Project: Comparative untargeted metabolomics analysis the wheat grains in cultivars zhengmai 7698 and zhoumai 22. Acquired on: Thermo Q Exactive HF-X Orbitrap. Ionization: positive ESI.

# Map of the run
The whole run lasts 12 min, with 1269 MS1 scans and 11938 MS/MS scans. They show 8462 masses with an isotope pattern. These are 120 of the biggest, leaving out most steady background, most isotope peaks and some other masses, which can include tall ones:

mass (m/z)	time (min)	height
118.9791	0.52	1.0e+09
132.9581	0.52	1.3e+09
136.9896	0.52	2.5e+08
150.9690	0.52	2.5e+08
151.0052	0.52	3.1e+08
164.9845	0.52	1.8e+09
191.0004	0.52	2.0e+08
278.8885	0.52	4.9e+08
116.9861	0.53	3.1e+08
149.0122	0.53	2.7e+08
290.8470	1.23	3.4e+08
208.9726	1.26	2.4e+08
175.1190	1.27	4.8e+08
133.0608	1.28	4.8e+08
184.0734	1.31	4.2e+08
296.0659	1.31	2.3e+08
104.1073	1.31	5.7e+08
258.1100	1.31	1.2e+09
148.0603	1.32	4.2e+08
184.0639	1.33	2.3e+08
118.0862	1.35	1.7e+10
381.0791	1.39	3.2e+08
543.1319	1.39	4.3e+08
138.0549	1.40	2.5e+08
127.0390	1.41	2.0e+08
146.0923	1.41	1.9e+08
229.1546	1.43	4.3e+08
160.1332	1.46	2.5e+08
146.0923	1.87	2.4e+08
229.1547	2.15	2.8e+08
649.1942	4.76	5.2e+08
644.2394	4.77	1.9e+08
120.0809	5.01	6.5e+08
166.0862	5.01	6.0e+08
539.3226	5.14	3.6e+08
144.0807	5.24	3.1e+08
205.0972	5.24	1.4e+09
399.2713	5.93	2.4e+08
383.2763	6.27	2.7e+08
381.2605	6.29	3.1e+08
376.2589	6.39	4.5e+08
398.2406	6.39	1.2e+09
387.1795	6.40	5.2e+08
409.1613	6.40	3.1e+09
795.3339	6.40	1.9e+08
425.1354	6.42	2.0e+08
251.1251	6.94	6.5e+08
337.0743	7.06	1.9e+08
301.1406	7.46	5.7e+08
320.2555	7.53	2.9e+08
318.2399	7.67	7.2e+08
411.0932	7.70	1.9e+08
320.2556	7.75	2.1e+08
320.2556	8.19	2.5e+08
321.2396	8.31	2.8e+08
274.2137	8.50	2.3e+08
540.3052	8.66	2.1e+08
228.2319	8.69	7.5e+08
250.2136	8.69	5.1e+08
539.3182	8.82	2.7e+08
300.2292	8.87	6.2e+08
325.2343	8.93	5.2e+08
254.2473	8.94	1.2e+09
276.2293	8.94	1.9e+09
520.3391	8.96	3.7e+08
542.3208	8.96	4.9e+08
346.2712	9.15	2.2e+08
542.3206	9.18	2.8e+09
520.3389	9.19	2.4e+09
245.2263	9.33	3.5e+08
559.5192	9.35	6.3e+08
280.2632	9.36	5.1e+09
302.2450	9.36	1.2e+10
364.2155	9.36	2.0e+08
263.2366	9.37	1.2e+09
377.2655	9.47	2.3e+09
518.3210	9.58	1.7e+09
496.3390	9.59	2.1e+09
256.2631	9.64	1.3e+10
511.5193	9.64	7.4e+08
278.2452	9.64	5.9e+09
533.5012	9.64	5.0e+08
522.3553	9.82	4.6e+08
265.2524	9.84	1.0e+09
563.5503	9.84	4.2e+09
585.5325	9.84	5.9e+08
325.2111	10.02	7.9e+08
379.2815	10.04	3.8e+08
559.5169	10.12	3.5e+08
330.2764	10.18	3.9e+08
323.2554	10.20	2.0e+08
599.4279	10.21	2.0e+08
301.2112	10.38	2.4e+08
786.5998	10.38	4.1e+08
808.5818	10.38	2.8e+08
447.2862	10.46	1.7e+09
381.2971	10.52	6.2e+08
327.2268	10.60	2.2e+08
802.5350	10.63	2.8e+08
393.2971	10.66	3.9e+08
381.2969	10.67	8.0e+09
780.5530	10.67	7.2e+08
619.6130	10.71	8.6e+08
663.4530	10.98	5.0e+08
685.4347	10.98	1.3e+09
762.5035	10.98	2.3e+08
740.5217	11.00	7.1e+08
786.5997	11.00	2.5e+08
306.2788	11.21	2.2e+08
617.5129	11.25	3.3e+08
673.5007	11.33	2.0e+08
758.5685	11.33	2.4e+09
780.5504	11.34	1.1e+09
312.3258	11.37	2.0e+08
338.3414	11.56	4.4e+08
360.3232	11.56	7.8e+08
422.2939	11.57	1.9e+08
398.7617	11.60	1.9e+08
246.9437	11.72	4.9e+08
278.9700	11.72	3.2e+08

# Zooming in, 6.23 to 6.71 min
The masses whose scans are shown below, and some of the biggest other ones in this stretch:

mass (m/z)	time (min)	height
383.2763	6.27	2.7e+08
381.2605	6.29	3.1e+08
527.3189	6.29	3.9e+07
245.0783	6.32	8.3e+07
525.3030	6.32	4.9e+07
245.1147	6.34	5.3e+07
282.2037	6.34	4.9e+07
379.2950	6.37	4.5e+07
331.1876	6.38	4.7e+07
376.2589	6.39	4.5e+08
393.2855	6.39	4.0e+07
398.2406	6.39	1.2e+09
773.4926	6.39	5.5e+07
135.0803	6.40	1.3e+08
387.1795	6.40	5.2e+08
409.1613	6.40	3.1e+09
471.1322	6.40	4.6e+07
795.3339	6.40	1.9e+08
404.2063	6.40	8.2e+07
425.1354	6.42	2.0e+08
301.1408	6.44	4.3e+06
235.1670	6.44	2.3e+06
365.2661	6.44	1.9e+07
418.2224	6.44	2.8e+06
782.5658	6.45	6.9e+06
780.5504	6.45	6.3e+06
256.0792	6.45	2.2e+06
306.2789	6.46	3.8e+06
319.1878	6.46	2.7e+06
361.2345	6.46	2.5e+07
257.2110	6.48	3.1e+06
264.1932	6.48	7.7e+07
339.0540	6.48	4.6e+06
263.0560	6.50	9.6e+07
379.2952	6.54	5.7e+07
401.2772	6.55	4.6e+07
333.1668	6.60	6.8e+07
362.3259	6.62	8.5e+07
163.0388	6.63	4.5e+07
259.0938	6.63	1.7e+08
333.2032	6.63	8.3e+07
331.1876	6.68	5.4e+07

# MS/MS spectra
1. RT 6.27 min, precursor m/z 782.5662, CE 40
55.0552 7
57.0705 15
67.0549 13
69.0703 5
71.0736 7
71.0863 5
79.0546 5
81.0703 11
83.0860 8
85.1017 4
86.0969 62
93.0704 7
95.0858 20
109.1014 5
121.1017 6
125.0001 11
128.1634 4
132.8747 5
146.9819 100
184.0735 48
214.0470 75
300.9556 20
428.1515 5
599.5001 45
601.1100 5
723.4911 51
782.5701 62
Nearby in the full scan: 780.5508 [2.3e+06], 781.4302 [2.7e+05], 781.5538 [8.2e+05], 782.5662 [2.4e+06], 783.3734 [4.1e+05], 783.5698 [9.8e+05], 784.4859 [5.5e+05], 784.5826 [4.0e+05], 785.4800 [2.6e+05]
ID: Assigned product ions: 599.5001 C37H68NaO4+, 146.9819 C2H5NaO4P+, 86.0969 C5H12N+. Ion formula probably C42H82NNaO8P+. Class: Glycerophospholipids.

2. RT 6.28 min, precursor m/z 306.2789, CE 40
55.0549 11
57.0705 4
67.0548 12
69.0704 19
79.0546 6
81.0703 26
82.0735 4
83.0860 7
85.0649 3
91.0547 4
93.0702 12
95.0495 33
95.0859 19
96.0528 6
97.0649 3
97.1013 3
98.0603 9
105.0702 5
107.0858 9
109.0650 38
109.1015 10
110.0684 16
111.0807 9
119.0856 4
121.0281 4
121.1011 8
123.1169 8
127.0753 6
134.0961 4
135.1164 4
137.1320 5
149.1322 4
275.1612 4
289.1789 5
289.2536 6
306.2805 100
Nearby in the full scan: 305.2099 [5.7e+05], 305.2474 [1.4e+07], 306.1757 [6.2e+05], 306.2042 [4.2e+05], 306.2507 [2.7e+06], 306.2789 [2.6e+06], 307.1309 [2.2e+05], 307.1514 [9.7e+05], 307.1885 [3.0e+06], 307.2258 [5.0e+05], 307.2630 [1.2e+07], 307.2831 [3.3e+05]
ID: Ion formula C20H36NO+; adduct and structure open. A better scan would help confirm this. The spectrum may be mixed.

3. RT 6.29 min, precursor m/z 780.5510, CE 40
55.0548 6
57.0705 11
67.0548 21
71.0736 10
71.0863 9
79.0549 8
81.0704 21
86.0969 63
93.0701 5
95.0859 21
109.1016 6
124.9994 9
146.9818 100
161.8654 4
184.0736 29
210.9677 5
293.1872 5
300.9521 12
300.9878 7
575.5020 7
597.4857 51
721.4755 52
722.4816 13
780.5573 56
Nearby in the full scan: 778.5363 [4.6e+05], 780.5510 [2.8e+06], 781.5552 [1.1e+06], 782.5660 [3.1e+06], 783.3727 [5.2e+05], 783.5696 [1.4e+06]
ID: C42H80NNaO8P+; most likely C42H80NO8P as [M+Na]+. No structure assigned. Class: Glycerophospholipids.

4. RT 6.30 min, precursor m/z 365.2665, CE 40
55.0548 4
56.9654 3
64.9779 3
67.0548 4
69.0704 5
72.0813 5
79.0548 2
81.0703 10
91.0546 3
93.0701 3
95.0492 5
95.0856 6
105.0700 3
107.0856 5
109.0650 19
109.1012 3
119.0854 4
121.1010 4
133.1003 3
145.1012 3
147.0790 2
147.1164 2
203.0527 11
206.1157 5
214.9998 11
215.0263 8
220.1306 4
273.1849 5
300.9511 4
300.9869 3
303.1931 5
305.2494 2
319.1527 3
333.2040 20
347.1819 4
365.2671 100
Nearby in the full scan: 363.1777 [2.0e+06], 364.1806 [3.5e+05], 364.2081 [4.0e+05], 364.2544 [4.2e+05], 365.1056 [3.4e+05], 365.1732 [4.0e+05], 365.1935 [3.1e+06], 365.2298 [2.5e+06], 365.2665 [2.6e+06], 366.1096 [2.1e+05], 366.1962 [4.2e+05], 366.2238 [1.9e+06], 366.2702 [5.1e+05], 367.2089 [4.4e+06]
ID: Small ions: 107.0856 C8H11+, 95.0856 C7H11+, 81.0703 C6H9+, 72.0813 C4H10N+, 69.0704 C5H9+. No confident formula. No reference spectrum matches. The spectrum may be mixed.

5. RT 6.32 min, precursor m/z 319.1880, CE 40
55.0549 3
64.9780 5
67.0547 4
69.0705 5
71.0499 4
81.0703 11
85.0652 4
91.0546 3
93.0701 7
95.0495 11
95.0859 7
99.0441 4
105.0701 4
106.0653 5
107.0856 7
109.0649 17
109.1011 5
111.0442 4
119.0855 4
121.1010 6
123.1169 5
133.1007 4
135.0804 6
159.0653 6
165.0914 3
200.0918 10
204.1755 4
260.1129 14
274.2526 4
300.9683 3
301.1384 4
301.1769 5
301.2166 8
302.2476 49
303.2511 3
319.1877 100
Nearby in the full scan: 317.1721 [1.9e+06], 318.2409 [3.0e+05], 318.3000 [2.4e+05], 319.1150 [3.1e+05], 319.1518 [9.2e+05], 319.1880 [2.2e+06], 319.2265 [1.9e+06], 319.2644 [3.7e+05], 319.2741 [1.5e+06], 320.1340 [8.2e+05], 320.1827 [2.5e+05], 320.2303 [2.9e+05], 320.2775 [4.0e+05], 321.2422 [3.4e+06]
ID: Small ions: 107.0856 C8H11+, 95.0859 C7H11+, 95.0495 C6H7O+, 93.0701 C7H9+, 81.0703 C6H9+. No confident formula. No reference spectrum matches. The spectrum may be mixed.

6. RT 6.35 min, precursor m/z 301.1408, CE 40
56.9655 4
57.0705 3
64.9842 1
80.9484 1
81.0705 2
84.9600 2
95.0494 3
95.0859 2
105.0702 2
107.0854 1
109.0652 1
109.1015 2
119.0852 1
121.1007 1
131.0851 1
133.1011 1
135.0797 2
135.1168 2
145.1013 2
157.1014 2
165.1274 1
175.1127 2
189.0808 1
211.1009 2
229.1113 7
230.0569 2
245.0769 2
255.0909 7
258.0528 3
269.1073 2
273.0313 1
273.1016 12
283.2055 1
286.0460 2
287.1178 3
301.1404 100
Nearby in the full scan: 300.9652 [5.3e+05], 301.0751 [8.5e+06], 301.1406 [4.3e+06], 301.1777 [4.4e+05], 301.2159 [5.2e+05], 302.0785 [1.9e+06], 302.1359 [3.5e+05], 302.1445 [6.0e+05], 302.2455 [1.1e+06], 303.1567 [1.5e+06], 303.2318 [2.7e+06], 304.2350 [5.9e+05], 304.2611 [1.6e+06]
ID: C16H22NaO4+; most likely C16H22O4 as [M+Na]+. No structure assigned. The spectrum may be mixed.

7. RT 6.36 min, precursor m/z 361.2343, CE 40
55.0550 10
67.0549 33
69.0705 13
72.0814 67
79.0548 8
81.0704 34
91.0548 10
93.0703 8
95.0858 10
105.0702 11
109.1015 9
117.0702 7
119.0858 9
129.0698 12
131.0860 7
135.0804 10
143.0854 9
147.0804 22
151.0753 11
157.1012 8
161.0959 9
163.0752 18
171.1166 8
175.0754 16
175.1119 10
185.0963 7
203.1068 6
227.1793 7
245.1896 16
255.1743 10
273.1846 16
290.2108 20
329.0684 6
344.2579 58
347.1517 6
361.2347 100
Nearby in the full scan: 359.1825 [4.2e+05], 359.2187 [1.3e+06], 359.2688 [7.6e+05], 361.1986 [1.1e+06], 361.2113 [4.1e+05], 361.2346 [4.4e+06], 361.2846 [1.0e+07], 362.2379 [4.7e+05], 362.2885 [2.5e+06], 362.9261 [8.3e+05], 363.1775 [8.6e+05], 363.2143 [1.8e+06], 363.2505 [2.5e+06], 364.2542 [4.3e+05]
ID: Ion formula probably C20H34NaO4+. This ion alone may not settle the call. The spectrum may be mixed.

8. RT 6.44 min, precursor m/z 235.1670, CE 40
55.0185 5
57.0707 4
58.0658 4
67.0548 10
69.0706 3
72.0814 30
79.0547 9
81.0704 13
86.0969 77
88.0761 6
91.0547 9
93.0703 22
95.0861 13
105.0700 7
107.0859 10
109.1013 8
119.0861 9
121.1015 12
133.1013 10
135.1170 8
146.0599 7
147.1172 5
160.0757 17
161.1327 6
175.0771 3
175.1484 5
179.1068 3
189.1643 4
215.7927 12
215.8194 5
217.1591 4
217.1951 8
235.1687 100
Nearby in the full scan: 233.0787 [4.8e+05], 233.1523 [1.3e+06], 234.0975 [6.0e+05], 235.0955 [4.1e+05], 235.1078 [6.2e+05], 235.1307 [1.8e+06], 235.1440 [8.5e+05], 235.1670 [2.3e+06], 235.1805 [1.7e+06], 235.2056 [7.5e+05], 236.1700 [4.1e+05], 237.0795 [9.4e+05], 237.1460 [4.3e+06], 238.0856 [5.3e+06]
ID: Small ions: 95.0861 C7H11+, 86.0969 C5H12N+, 81.0704 C6H9+, 72.0814 C4H10N+, 67.0548 C5H7+. Often a marker: 86.0969 (leucine or isoleucine immonium); isomers are possible. No confident formula. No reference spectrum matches. The spectrum may be mixed.

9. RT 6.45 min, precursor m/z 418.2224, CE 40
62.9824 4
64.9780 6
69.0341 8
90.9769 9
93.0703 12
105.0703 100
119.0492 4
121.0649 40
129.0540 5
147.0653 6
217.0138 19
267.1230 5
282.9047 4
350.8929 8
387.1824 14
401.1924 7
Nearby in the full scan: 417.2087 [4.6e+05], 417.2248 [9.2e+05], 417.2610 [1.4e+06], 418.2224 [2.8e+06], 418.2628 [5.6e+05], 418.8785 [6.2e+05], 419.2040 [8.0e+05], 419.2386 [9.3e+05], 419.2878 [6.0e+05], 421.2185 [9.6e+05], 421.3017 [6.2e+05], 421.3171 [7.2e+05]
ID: Losses from the precursor: CH5N to 387.1824. Small ions: 105.0703 C8H9+, 93.0703 C7H9+, 69.0341 C4H5O+. No confident formula. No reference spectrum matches.

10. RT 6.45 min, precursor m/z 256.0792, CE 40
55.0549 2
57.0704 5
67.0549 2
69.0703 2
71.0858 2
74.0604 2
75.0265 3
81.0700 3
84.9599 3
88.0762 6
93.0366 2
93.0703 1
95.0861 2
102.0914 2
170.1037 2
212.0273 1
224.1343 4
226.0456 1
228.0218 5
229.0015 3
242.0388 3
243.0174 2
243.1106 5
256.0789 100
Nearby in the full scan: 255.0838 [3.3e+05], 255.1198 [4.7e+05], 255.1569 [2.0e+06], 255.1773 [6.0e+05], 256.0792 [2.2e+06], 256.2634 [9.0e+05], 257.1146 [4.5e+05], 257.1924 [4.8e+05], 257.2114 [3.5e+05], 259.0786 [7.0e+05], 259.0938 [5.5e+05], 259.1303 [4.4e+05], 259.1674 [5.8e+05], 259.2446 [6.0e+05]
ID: Small ions: 88.0762 C4H10NO+, 74.0604 C3H8NO+, 69.0703 C5H9+, 57.0704 C4H9+, 55.0549 C4H7+. No confident formula. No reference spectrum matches.

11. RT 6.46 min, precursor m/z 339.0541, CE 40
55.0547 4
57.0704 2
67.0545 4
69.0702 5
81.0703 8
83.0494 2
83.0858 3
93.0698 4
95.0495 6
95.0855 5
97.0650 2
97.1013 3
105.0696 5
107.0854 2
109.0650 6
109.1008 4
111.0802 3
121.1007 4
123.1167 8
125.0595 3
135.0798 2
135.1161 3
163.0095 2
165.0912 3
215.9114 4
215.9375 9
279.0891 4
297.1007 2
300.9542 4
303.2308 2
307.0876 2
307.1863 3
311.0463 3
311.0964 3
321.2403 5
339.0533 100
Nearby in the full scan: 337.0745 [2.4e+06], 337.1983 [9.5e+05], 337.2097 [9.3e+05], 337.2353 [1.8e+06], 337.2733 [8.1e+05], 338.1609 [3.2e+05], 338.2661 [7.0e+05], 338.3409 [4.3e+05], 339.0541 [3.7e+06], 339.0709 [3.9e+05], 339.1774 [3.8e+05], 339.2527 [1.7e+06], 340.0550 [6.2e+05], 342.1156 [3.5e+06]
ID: Small ions: 123.1167 C9H15+, 109.0650 C7H9O+, 95.0495 C6H7O+, 81.0703 C6H9+, 69.0702 C5H9+. Ranked ion formulas (unconfirmed): C15H15O7S+, score 0.38. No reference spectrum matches.

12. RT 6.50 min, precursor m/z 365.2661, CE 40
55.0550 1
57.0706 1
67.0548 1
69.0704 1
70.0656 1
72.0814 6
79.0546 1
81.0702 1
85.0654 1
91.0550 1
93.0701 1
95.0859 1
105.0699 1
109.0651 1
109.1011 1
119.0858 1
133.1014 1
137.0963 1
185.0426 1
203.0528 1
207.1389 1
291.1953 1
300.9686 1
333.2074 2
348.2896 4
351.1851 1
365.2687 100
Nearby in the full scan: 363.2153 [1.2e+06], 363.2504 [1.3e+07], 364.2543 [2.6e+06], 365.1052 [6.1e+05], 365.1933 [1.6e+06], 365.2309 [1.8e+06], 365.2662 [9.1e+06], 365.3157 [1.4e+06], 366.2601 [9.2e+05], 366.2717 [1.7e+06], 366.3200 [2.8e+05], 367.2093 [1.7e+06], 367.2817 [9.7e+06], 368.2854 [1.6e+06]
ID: Small ions: 95.0859 C7H11+, 93.0701 C7H9+, 81.0702 C6H9+, 72.0814 C4H10N+, 67.0548 C5H7+. No confident formula. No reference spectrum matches.

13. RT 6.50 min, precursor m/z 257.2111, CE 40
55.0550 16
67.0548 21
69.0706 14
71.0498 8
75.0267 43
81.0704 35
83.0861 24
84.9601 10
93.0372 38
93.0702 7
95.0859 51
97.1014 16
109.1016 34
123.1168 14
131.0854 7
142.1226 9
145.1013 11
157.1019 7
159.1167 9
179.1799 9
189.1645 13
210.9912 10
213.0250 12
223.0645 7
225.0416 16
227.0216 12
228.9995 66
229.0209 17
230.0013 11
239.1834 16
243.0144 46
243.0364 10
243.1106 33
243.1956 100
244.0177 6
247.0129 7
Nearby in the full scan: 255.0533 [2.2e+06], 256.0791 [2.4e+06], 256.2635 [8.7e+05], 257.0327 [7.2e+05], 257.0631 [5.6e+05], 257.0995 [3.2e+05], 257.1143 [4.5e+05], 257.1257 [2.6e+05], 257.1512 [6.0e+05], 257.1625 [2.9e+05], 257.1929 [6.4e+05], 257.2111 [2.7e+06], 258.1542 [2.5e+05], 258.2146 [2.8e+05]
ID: Fragments: 243.1956 C14H27O3+, 95.0859 C7H11+, 81.0704 C6H9+. C15H29O3+; most likely C15H28O3 as [M+H]+. No structure assigned. The spectrum may be mixed.

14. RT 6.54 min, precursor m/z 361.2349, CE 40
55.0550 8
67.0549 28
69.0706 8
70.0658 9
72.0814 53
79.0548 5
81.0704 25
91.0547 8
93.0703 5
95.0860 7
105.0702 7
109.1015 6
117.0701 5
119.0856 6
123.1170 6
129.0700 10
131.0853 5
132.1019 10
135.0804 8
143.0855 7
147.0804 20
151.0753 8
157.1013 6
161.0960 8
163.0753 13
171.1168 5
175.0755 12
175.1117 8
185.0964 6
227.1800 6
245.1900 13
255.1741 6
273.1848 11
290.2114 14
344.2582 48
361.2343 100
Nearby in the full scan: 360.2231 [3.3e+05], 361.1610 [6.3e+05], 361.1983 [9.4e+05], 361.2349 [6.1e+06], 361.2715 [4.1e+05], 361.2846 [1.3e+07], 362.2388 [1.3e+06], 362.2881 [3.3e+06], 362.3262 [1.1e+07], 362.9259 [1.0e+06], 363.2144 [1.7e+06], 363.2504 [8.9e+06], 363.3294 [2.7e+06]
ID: Small ions: 129.0700 C10H9+, 81.0704 C6H9+, 72.0814 C4H10N+, 70.0658 C4H8N+, 67.0549 C5H7+. Often a marker: 70.0658 (proline immonium); isomers are possible. No confident formula. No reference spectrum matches. The spectrum may be mixed.

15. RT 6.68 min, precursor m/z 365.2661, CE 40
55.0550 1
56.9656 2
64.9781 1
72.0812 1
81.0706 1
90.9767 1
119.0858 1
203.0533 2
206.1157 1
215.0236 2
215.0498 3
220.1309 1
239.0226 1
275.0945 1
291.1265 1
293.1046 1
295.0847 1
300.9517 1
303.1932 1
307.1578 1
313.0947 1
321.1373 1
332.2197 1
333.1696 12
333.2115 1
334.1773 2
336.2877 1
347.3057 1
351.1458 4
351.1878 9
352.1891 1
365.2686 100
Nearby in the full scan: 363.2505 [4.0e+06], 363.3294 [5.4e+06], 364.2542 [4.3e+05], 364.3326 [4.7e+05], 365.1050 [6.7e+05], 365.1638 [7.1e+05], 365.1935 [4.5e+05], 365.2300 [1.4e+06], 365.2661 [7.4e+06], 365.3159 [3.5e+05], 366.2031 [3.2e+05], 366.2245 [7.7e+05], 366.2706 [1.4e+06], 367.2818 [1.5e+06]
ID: Small ions: 119.0858 C9H11+, 81.0706 C6H9+, 72.0812 C4H10N+, 55.0550 C4H7+. No confident formula. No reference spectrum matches.

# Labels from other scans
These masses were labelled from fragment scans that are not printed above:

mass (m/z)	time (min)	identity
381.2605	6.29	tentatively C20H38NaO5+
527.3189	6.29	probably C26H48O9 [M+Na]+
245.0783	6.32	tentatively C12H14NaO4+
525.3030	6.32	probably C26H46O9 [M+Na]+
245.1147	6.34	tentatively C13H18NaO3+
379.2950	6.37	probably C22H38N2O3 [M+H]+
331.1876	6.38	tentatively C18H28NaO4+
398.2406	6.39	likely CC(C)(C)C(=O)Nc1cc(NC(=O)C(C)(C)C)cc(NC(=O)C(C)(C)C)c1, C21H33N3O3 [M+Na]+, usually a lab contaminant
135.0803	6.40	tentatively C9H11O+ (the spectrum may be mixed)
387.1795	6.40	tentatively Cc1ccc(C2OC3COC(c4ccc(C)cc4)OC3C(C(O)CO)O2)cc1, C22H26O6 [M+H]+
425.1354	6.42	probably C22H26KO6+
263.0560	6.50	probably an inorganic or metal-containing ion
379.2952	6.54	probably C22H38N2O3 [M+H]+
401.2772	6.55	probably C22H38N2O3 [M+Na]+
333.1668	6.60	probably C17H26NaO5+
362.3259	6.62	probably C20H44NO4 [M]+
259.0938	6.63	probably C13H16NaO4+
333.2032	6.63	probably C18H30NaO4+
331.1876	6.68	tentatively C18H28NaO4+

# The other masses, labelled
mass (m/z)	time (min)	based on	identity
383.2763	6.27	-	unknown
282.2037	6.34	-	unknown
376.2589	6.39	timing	probably [M+H]+ of the molecule that gives 398.2406 (C21H33N3O3), usually a lab contaminant
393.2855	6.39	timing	probably [M+NH4]+ of the molecule that gives 398.2406 (C21H33N3O3), usually a lab contaminant
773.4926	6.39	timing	probably [2M+Na]+ of the molecule that gives 398.2406 (C21H33N3O3), usually a lab contaminant
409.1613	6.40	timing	probably [M+Na]+ of the molecule that gives 387.1795 (C22H26O6)
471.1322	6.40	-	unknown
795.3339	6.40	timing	probably [2M+Na]+ of the molecule that gives 387.1795 (C22H26O6)
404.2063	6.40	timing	probably [M+NH4]+ of the molecule that gives 387.1795 (C22H26O6)
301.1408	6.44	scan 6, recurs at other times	probably C16H22O4 [M+Na]+ (the spectrum may be mixed) (perhaps background, or a peak's tail)
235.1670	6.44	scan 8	unknown
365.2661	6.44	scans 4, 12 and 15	unknown
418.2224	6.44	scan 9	unknown
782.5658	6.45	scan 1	tentatively C42H82NNaO8P+
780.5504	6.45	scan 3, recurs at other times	probably C42H80NO8P [M+Na]+ (perhaps background, or a peak's tail)
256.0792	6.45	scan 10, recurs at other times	unknown (perhaps background, or a peak's tail)
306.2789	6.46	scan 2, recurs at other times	probably C20H36NO+ (the spectrum may be mixed) (perhaps background, or a peak's tail)
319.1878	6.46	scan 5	unknown
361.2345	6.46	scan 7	tentatively C20H34NaO4+ (the spectrum may be mixed)
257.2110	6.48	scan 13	probably C15H28O3 [M+H]+ (the spectrum may be mixed)
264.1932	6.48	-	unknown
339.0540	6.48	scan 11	unknown
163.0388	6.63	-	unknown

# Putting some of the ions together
- At 6.39 min, 4 masses probably come from one molecule, likely CC(C)(C)C(=O)Nc1cc(NC(=O)C(C)(C)C)cc(NC(=O)C(C)(C)C)c1 (C21H33N3O3), usually a lab contaminant: 398.2406 [M+Na]+, 376.2589 [M+H]+, 393.2855 [M+NH4]+ and 773.4926 [2M+Na]+.
- At 6.40 min, 4 masses probably come from one molecule, tentatively Cc1ccc(C2OC3COC(c4ccc(C)cc4)OC3C(C(O)CO)O2)cc1 (C22H26O6): 387.1795 [M+H]+, 409.1613 [M+Na]+, 404.2063 [M+NH4]+ and 795.3339 [2M+Na]+.